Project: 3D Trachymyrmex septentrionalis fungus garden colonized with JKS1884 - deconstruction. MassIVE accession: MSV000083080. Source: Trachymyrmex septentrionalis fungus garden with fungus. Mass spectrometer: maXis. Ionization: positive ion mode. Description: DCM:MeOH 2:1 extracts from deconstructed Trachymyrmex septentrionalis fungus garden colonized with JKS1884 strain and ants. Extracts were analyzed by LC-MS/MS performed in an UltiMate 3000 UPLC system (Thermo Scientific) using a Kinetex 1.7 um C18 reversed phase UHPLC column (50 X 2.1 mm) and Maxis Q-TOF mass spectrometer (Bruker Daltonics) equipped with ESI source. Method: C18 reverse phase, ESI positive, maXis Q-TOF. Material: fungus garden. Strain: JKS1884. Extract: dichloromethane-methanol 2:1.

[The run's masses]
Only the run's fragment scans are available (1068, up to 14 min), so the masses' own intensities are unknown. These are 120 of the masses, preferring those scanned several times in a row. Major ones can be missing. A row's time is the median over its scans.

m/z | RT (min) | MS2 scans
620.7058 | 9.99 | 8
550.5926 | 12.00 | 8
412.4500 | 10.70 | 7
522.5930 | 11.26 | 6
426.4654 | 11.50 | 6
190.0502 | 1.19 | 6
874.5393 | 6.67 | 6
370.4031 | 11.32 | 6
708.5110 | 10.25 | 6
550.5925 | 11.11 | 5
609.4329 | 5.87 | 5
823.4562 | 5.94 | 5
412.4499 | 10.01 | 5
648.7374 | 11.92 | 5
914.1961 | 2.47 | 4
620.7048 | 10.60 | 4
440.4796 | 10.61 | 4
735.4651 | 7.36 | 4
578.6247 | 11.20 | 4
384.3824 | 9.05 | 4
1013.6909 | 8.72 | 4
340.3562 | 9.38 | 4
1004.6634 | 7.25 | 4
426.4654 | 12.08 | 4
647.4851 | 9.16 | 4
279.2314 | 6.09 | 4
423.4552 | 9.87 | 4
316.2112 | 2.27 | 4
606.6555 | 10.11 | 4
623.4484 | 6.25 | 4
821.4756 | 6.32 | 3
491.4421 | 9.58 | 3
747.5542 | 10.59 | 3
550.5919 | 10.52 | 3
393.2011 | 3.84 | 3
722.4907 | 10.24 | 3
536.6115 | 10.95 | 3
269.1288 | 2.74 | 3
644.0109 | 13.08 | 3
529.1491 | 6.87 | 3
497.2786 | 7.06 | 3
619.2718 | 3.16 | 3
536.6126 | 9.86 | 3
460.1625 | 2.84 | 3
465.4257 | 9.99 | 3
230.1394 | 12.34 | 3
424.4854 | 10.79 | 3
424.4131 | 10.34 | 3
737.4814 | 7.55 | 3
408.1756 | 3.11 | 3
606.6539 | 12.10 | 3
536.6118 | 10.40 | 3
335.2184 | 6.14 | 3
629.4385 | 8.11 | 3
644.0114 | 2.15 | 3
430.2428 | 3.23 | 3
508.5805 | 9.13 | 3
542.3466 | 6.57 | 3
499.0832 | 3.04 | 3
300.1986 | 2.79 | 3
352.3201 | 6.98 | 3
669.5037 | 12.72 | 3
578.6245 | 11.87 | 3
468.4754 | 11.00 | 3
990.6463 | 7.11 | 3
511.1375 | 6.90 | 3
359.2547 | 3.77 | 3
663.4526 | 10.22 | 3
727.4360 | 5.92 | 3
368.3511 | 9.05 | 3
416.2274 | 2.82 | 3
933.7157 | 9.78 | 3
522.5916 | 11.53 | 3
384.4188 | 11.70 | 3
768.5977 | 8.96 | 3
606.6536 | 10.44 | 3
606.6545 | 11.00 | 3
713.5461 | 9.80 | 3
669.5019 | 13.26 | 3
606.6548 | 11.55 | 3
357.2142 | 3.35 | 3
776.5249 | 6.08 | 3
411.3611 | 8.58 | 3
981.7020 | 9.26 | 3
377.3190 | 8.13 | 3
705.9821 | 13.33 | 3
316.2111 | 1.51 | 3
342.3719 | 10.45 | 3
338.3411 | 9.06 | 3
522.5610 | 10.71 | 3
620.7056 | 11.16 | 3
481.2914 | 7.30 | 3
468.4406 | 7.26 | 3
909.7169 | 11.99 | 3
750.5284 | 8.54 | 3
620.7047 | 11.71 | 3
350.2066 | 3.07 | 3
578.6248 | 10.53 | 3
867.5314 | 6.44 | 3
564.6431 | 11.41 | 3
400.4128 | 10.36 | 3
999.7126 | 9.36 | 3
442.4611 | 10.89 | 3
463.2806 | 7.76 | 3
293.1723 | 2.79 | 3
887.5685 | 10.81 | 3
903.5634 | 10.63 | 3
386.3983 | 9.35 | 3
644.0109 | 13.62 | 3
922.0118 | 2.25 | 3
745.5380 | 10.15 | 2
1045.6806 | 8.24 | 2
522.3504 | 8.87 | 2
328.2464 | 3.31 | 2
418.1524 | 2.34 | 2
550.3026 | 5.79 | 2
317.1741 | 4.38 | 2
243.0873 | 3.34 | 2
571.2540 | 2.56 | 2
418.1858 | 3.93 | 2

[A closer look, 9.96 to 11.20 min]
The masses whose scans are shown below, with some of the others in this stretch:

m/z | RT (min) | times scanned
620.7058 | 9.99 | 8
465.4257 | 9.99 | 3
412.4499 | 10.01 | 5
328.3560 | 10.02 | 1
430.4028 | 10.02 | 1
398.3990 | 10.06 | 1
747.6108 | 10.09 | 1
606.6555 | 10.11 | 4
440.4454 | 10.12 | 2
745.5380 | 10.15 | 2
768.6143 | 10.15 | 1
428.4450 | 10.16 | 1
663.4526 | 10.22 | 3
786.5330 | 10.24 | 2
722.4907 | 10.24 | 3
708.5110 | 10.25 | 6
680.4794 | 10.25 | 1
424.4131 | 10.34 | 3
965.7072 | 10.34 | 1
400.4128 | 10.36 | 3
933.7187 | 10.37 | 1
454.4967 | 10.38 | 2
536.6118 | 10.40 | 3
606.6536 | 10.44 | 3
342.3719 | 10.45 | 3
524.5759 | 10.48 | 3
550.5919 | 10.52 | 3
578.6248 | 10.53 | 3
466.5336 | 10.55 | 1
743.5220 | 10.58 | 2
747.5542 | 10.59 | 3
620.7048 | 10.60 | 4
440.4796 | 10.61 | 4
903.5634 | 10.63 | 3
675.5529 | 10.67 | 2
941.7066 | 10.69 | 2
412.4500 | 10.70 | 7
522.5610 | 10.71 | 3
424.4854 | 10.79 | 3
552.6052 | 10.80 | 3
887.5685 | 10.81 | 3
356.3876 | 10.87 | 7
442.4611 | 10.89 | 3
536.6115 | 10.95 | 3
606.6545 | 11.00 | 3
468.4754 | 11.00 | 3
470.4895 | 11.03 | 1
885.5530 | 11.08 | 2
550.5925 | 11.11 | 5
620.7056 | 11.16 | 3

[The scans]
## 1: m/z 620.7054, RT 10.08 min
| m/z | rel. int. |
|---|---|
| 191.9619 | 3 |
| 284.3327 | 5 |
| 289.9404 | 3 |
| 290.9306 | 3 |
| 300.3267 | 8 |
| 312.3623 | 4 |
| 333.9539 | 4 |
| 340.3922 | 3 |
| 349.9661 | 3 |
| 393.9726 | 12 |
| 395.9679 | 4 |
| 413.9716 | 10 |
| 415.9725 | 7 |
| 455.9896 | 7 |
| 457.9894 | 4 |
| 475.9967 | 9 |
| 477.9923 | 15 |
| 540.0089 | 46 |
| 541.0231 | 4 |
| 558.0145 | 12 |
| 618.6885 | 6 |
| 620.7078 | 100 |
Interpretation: Reads as inorganic or metal-containing ion.

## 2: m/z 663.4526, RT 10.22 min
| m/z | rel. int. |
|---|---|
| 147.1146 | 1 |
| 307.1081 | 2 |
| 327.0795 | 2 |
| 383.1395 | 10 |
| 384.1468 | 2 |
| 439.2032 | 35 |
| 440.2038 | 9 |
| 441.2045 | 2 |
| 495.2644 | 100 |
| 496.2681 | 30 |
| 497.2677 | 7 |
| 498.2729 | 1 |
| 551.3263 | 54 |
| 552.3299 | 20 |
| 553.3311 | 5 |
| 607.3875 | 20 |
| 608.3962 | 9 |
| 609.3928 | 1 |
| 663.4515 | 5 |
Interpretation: [M+H]+ of Tris(2,4-di-tert-butylphenyl)phosphate (C42H63O4P); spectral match. CC(C)(C)c1ccc(OP(=O)(Oc2ccc(C(C)(C)C)cc2C(C)(C)C)Oc2ccc(C(C)(C)C)cc2C(C)(C)C)c(C(C)(C)C)c1.
Fragment ions: 383.1395 C22H24O4P+; 439.2032 C26H32O4P+; 495.2644 C30H40O4P+ (C12H24 lost); 551.3263 C34H48O4P+ (C8H16 lost); 663.4515 C42H64O4P+ (precursor)

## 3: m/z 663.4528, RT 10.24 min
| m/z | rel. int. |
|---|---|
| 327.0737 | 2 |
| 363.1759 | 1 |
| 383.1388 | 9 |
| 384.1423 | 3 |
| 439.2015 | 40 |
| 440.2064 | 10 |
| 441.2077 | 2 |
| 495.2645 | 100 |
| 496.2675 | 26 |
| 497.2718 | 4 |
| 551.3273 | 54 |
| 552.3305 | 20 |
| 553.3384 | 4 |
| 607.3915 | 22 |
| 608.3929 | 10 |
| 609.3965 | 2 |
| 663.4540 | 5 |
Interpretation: Neutral formula C42H63O4P ([M+H]+); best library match Tris(2,4-di-tert-butylphenyl)phosphate, SMILES CC(C)(C)c1ccc(OP(=O)(Oc2ccc(C(C)(C)C)cc2C(C)(C)C)Oc2ccc(C(C)(C)C)cc2C(C)(C)C)c(C(C)(C)C)c1.
Fragment ions: 439.2015 C26H32O4P+; 495.2645 C30H40O4P+ (C12H24 lost); 551.3273 C34H48O4P+ (C8H16 lost); 607.3915 C38H56O4P+ (C4H8 lost); 663.4540 C42H64O4P+ (precursor)

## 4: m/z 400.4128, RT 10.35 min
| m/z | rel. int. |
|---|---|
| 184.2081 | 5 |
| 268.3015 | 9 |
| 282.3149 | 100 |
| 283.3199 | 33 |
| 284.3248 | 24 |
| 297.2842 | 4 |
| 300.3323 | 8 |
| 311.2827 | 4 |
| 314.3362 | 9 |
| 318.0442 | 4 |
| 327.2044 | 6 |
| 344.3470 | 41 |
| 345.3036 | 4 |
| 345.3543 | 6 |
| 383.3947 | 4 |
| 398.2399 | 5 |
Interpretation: Tentative composition C25H54NO2+. A better scan would help confirm this.
Fragment ions: 268.3015 C18H38N+ (C7H16O2 lost); 282.3149 C19H40N+ (C6H14O2 lost)

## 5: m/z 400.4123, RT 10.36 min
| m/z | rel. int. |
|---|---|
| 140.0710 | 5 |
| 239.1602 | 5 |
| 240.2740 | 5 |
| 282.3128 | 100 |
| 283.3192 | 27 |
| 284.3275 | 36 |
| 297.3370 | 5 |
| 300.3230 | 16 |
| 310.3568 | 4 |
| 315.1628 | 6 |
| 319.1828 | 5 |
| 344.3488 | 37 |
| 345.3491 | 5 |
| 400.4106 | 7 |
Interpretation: Tentative composition C25H54NO2+. A better scan would help confirm this. Some main peaks are unassigned, so the spectrum may be mixed.

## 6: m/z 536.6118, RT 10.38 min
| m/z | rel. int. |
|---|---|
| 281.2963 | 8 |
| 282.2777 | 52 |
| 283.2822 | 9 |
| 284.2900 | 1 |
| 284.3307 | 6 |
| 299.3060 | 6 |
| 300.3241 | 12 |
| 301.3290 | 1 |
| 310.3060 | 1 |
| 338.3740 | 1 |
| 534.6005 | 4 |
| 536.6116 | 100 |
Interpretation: Tentative composition C37H78N+.

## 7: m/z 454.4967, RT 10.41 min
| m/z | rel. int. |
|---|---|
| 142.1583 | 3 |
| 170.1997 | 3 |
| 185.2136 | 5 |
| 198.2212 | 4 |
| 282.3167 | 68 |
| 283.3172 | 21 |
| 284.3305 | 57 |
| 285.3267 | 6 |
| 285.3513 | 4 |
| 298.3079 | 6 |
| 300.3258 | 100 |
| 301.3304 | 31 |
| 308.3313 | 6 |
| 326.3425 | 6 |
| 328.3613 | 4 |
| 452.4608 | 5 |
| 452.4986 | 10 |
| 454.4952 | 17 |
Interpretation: Ion C30H64NO+, likely [M]+ of C30H64NO; structure open.
Fragment ions: 282.3167 C19H40N+ (C11H24O lost); 284.3305 C19H42N+ (C11H22O lost); 300.3258 C19H42NO+ (C11H22 lost); 326.3425 C21H44NO+ (C9H20 lost); 454.4952 C30H64NO+ (precursor)

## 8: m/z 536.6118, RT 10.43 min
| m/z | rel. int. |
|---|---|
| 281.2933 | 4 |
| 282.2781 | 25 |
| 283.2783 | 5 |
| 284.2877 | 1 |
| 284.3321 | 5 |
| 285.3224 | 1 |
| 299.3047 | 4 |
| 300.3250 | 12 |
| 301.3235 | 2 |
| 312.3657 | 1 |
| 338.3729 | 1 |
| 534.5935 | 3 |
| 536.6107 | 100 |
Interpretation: Tentative composition C37H78N+.

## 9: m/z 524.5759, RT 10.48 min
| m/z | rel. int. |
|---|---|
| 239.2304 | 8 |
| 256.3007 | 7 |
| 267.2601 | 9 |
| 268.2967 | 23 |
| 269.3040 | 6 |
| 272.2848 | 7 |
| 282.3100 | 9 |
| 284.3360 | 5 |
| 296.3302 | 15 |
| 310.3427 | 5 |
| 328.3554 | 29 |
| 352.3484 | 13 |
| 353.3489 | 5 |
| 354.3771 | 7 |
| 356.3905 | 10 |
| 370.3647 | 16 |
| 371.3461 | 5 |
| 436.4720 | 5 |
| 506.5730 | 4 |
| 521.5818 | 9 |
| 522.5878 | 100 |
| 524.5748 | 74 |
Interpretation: Tentative composition C35H74NO+. Some main peaks are unassigned, so the spectrum may be mixed.

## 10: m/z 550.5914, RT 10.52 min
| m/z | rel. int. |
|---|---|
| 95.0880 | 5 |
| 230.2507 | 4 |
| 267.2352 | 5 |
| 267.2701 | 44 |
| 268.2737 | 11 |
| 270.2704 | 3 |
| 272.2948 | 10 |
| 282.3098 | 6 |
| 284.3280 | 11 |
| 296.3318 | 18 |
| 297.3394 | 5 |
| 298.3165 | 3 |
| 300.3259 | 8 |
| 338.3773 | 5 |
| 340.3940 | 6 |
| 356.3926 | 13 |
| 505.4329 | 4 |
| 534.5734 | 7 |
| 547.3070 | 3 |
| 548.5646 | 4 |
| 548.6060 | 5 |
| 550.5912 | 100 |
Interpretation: Tentative composition C37H76NO+.
Fragment ions: 267.2701 C18H35O+; 272.2948 C17H38NO+; 296.3318 C20H42N+; 300.3259 C19H42NO+; 338.3773 C23H48N+; 340.3940 C23H50N+; 550.5912 C37H76NO+ (precursor)

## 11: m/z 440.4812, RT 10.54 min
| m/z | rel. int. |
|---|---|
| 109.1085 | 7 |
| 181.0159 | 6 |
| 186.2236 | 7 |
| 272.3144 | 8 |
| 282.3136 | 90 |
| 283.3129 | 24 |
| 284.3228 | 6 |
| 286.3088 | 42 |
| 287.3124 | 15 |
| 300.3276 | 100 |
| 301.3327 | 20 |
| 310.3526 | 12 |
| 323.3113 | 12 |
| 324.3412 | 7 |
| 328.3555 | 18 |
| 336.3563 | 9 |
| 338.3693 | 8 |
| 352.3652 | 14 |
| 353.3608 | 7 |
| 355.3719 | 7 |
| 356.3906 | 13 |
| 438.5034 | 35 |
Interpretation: Tentative composition C29H62NO+.

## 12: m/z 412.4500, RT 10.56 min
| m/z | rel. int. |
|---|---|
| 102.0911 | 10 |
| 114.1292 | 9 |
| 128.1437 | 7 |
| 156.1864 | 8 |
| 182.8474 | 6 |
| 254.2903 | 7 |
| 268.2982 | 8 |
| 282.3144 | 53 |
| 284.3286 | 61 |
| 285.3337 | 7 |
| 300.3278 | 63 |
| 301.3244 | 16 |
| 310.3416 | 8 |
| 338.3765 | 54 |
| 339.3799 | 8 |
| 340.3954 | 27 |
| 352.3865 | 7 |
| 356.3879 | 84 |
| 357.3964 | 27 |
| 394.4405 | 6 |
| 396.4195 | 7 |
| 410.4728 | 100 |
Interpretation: Neutral losses: C4H8 to 356.3879. Low-mass fragments fit 128.1437 C8H18N+.

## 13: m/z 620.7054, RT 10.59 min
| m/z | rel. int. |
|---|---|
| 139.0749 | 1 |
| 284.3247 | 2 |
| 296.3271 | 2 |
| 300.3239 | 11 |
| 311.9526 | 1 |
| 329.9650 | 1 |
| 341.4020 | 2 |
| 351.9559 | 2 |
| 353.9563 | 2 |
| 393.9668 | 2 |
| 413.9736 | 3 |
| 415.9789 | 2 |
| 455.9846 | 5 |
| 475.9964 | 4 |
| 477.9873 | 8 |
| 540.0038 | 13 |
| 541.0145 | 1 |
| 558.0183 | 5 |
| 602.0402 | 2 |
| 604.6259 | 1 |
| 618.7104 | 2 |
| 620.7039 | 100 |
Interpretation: Reads as inorganic or metal-containing ion. A better scan would help confirm this.

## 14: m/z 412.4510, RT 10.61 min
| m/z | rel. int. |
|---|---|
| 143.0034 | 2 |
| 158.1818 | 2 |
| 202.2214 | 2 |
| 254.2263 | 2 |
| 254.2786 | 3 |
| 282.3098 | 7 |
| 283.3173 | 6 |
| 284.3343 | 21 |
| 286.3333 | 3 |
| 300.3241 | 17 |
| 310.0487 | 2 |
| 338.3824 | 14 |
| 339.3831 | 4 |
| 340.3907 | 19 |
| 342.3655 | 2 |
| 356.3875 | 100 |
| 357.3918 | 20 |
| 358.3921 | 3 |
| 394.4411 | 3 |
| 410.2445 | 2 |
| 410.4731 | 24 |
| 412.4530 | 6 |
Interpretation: Tentative formulas, best first: C27H58NO+, score 0.24.

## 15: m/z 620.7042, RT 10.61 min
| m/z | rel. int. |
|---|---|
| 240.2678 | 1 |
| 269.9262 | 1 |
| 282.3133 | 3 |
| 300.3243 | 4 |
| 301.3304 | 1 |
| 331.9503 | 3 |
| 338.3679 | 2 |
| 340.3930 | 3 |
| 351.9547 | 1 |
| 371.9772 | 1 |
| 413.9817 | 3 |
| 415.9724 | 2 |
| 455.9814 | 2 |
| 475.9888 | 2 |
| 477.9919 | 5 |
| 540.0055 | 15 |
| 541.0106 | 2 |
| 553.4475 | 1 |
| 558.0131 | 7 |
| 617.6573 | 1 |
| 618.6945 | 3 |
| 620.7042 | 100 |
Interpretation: Reads as inorganic or metal-containing ion.

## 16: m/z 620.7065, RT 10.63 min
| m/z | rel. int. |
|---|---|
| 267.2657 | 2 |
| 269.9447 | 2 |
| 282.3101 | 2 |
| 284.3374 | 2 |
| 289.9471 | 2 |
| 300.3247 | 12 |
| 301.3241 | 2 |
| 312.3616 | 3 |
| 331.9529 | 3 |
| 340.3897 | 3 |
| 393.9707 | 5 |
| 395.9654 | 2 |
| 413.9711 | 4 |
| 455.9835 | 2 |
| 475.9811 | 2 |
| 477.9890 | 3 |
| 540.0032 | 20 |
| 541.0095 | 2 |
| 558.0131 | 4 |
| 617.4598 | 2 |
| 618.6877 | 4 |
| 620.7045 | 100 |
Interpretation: Reads as inorganic or metal-containing ion. A better scan would help confirm this.

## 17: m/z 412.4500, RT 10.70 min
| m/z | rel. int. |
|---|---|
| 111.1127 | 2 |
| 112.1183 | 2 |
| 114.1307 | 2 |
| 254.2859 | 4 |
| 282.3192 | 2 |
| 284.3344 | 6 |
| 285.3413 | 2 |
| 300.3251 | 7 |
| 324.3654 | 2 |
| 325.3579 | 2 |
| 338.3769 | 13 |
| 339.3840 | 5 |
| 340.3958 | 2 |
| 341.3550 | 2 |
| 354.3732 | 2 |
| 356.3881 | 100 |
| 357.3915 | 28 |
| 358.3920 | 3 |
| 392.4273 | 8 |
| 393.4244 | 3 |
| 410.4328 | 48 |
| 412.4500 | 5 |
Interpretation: Tentative composition C27H58NO+. A better scan would help confirm this.
Fragment ions: 254.2859 C17H36N+ (C10H22O lost); 300.3251 C19H42NO+ (C8H16 lost); 338.3769 C23H48N+ (C4H10O lost); 356.3881 C23H50NO+ (C4H8 lost); 412.4500 C27H58NO+ (precursor)

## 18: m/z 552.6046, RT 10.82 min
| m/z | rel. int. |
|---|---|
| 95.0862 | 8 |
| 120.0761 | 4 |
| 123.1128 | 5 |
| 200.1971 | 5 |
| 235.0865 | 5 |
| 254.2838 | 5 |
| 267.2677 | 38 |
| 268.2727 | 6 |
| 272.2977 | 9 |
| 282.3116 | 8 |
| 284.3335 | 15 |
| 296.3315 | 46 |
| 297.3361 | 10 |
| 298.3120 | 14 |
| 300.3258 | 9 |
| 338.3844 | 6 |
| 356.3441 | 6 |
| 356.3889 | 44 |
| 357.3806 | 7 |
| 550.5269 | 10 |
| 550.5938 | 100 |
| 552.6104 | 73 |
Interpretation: Tentative composition C37H78NO+.
Fragment ions: 95.0862 C7H11+; 254.2838 C17H36N+; 267.2677 C18H35O+; 296.3315 C20H42N+; 298.3120 C19H40NO+; 300.3258 C19H42NO+; 356.3889 C23H50NO+ (C14H28 lost); 552.6104 C37H78NO+ (precursor)

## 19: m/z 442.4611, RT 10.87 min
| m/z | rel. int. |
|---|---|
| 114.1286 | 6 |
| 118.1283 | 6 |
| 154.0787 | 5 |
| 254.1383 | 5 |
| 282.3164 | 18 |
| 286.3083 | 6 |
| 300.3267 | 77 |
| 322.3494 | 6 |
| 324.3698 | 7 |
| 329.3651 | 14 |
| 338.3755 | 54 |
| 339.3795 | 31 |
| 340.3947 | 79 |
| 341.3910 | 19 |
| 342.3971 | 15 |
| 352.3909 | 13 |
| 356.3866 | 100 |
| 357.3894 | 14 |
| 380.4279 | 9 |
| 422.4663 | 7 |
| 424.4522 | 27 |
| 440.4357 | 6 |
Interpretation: Neutral losses: H2O to 424.4522. Low-mass fragments fit 114.1286 C7H16N+.

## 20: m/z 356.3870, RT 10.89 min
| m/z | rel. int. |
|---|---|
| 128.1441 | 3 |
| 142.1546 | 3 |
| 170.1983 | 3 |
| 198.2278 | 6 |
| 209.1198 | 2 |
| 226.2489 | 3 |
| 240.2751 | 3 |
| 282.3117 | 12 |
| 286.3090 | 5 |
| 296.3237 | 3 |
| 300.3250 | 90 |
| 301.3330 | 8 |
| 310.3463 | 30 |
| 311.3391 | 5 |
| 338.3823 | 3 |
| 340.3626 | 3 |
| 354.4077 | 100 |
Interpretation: Neutral losses: C2H6O to 310.3463, C4H8 to 300.3250.

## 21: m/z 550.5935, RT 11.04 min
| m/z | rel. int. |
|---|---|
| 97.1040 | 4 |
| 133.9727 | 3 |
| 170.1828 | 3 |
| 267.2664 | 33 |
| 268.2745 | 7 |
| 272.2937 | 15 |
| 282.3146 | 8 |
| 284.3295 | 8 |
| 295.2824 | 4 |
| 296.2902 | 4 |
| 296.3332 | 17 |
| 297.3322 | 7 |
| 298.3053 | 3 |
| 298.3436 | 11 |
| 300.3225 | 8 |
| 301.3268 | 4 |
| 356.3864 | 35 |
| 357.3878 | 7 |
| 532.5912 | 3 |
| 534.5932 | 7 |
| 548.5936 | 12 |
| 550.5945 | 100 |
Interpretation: Tentative composition C37H76NO+. A better scan would help confirm this.

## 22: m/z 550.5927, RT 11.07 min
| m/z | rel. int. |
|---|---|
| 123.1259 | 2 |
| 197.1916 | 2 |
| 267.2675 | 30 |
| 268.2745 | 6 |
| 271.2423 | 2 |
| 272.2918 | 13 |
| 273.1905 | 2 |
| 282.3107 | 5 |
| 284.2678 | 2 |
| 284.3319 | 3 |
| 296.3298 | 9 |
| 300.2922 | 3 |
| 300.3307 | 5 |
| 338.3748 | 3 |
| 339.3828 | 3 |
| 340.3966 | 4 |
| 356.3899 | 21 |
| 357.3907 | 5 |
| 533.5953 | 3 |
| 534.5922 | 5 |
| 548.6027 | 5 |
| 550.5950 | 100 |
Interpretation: Tentative composition C37H76NO+. A better scan would help confirm this.

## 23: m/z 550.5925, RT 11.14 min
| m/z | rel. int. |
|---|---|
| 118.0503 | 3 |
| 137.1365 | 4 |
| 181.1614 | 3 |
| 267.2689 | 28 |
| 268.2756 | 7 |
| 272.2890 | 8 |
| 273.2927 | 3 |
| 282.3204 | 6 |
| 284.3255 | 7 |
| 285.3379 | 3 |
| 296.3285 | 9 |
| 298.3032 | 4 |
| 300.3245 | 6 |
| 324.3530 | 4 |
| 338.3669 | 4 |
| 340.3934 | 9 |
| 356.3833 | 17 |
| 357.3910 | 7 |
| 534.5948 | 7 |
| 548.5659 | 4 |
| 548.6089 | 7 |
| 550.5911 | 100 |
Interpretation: Tentative composition C37H76NO+.

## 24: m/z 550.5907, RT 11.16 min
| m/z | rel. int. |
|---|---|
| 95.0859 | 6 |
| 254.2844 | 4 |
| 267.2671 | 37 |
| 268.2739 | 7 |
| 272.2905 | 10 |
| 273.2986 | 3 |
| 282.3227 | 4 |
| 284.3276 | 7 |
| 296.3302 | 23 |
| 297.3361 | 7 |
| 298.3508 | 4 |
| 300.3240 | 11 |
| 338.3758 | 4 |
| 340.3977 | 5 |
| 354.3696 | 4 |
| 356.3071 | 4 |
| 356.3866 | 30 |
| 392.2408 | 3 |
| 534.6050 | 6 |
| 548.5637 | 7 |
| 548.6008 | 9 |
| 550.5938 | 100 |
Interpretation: Tentative composition C37H76NO+. A better scan would help confirm this.

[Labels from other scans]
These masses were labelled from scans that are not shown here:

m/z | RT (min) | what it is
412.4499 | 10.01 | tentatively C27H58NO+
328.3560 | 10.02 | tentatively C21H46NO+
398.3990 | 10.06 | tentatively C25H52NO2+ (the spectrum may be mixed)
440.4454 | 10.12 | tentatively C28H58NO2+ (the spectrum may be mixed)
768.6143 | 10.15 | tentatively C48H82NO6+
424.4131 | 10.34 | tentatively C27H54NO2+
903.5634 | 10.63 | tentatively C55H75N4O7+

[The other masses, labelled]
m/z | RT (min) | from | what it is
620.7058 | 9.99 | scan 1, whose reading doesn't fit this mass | unknown
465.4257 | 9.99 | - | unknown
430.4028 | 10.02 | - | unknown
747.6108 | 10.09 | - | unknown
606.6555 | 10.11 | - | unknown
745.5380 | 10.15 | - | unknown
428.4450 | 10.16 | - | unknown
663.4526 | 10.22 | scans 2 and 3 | putatively Tris(2,4-di-tert-butylphenyl)phosphate, C42H63O4P [M+H]+, usually a lab contaminant
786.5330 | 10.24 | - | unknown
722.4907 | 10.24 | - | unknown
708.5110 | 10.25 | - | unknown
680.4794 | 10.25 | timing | probably [M+NH4]+ of the molecule that gives 663.4526 (putatively Tris(2,4-di-tert-butylphenyl)phosphate), usually a lab contaminant
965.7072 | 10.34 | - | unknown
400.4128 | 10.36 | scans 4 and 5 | tentatively C25H54NO2+
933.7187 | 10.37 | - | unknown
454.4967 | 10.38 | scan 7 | probably C30H64NO [M]+
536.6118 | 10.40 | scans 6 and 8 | tentatively C37H78N+
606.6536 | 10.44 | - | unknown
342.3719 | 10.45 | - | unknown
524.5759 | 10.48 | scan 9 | tentatively C35H74NO+ (the spectrum may be mixed)
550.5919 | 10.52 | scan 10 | tentatively C37H76NO+
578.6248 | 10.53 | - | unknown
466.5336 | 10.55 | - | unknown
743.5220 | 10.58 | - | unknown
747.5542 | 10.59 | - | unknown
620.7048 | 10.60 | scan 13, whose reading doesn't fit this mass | unknown
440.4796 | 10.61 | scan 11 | tentatively C29H62NO+
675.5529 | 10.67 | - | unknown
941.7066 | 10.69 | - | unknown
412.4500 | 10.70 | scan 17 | tentatively C27H58NO+
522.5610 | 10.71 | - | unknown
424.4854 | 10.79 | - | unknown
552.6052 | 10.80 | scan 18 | tentatively C37H78NO+
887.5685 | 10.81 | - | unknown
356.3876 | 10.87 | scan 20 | unknown
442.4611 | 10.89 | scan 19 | unknown
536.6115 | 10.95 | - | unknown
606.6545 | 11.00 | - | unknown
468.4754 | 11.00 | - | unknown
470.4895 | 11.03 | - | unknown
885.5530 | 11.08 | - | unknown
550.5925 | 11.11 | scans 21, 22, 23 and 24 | tentatively C37H76NO+
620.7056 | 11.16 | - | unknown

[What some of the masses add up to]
- At 10.22 min, 2 masses probably come from one molecule, putatively Tris(2,4-di-tert-butylphenyl)phosphate (C42H63O4P), usually a lab contaminant: 663.4526 [M+H]+ and 680.4794 [M+NH4]+.